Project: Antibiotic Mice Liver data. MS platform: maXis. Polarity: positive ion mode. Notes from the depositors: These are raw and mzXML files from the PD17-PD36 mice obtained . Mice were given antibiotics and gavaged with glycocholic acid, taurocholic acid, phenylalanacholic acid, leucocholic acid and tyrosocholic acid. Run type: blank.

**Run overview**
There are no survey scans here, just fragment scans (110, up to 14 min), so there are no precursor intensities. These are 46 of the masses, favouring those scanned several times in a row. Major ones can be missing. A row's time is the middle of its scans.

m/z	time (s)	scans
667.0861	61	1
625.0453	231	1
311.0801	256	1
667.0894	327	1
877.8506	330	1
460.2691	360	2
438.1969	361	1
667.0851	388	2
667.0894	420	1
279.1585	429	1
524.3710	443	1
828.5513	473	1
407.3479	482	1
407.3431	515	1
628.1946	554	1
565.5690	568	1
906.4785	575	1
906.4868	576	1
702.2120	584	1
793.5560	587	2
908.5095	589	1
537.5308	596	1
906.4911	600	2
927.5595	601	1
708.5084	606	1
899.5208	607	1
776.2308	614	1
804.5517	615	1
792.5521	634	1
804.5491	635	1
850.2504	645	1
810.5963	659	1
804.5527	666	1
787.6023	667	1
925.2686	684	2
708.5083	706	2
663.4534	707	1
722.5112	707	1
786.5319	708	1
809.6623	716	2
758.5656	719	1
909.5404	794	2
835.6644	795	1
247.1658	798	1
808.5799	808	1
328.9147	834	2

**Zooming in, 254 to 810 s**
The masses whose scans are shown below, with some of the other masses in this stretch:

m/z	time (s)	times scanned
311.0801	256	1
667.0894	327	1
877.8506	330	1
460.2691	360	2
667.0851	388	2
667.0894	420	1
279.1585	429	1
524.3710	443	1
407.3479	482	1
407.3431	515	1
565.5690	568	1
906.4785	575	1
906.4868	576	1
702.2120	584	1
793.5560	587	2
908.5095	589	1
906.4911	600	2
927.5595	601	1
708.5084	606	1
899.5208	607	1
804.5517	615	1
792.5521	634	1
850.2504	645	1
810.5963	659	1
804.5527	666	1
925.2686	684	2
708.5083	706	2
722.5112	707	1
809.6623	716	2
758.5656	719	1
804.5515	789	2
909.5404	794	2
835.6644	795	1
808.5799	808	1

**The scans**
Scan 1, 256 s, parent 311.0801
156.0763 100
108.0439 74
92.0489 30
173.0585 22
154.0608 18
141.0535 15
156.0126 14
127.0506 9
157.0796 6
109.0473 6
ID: Neutral formula C12H14N4O4S ([M+H]+); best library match Sulfadimethoxine, SMILES O(C)c1nc(NS(=O)(=O)c2ccc(N)cc2)cc(OC)n1. Alternative with the same formula: Sulfadoxine (COc1ncnc(NS(=O)(=O)c2ccc(N)cc2)c1OC). Belongs to Benzenoids > Benzene and substituted derivatives.
Peak assignments: 92.0489 = C6H6N+; 108.0439 = C6H6NO+; 127.0506 = C5H7N2O2+; 141.0535 = C7H9O3+; 154.0608 = C6H8N3O2+; 156.0763 = C6H10N3O2+

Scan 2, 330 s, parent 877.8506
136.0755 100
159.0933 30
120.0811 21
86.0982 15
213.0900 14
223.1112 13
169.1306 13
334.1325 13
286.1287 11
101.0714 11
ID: By mass alone: 136.0755 C8H10NO+, 120.0811 C8H10N+.

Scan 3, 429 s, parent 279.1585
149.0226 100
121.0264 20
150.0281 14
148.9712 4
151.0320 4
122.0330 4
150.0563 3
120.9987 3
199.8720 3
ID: Likely formula C16H22O4 ([M+H]+, ion C16H23O4+). Likely class: Benzene and substituted derivatives.
Peak assignments: 149.0226 = C8H5O3+

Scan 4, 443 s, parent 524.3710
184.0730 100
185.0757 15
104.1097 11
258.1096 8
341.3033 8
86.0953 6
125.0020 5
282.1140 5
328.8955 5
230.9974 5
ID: C26H54NO7P, seen as [M+H]+: LPC 18:0 or its isomer PC O-18:0. Could also be LPC 18:0. Compound class: lysophosphatidylcholine.
Peak assignments: 86.0953 = C5H12N+

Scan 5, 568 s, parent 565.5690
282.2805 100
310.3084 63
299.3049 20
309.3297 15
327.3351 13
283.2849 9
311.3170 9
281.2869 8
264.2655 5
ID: The ion is C36H73N2O2+.

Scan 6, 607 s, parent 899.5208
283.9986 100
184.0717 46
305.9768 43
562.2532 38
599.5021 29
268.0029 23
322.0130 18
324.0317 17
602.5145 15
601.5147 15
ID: No confident match or formula.

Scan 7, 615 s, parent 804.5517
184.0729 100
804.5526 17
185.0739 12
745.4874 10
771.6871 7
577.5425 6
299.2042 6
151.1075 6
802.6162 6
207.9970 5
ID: Fragments are those of a phosphatidylcholine. Mass fits PC 38:7, C46H78NO8P, as [M+H]+.

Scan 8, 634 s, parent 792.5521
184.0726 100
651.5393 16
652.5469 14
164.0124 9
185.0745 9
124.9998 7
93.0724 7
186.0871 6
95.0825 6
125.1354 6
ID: Ion formula probably C45H79NO8P+. Likely class: Glycerophospholipids.
Peak assignments: 124.9998 = C2H6O4P+

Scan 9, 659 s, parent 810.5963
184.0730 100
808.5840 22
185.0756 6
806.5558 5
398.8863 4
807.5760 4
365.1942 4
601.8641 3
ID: Lipid: PC 38:4 (C46H84NO8P, [M+H]+). Sum composition; the individual chains are not resolved.

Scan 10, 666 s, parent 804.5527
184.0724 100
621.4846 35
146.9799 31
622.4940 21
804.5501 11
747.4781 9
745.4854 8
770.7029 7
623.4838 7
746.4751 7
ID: The ion is C44H80NNaO8P+. Likely class: Glycerophospholipids.

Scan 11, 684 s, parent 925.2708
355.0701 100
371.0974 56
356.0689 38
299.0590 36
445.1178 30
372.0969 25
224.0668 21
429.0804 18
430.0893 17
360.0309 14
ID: Likely siloxane background ion.

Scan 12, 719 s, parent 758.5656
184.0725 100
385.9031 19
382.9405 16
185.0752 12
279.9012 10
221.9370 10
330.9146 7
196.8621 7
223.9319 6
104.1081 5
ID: Fragments are those of a phosphatidylcholine. Mass fits PC 34:2, C42H80NO8P, as [M+H]+. Sum composition; the individual chains are not resolved.

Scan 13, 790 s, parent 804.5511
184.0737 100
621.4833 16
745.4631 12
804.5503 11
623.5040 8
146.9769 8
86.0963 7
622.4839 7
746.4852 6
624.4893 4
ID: [M+H]+ of PC 38:7, C46H78NO8P.
Peak assignments: 86.0963 = C5H12N+; 804.5503 = C46H79NO8P+ (precursor)

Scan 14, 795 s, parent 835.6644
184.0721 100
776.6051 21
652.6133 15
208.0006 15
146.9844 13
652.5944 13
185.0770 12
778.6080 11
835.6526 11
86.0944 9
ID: Ion formula probably C47H93N2NaO6P+. The call may need more than this one scan.
Peak assignments: 146.9844 = C4H4O4P+; 778.6080 = C44H86NNaO6P+ (loss of C3H7N)

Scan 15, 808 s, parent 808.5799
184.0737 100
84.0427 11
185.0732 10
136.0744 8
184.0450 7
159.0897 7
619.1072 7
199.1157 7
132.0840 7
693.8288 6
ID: Fragments are those of a phosphatidylcholine. Mass fits PC 38:5, C46H82NO8P, as [M+H]+.
Peak assignments: 136.0744 = C8H10NO+

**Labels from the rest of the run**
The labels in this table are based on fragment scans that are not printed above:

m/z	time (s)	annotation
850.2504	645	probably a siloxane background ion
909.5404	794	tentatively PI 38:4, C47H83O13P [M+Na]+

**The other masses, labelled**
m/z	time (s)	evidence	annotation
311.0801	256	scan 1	putatively Sulfadimethoxine or an isomer, C12H14N4O4S [M+H]+, often an added standard
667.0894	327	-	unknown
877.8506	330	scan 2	unknown
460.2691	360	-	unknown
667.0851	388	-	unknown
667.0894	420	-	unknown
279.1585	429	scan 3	probably C16H22O4 [M+H]+
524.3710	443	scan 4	putatively LPC 18:0 or its isomer PC O-18:0, C26H54NO7P [M+H]+
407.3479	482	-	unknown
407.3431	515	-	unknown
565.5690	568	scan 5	probably C36H73N2O2+
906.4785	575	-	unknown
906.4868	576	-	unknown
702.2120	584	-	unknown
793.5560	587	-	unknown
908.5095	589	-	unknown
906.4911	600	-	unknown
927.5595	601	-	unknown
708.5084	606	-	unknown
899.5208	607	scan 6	unknown
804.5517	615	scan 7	PC 38:7, C46H78NO8P [M+H]+
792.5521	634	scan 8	tentatively C45H79NO8P+
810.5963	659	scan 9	PC 38:4, C46H84NO8P [M+H]+
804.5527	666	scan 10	C44H80NNaO8P+
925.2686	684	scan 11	probably a siloxane background ion
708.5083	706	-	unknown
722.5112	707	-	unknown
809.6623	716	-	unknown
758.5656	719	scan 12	PC 34:2, C42H80NO8P [M+H]+
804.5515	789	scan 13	PC 38:7, C46H78NO8P [M+H]+
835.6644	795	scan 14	tentatively C47H93N2NaO6P+
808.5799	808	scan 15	PC 38:5, C46H82NO8P [M+H]+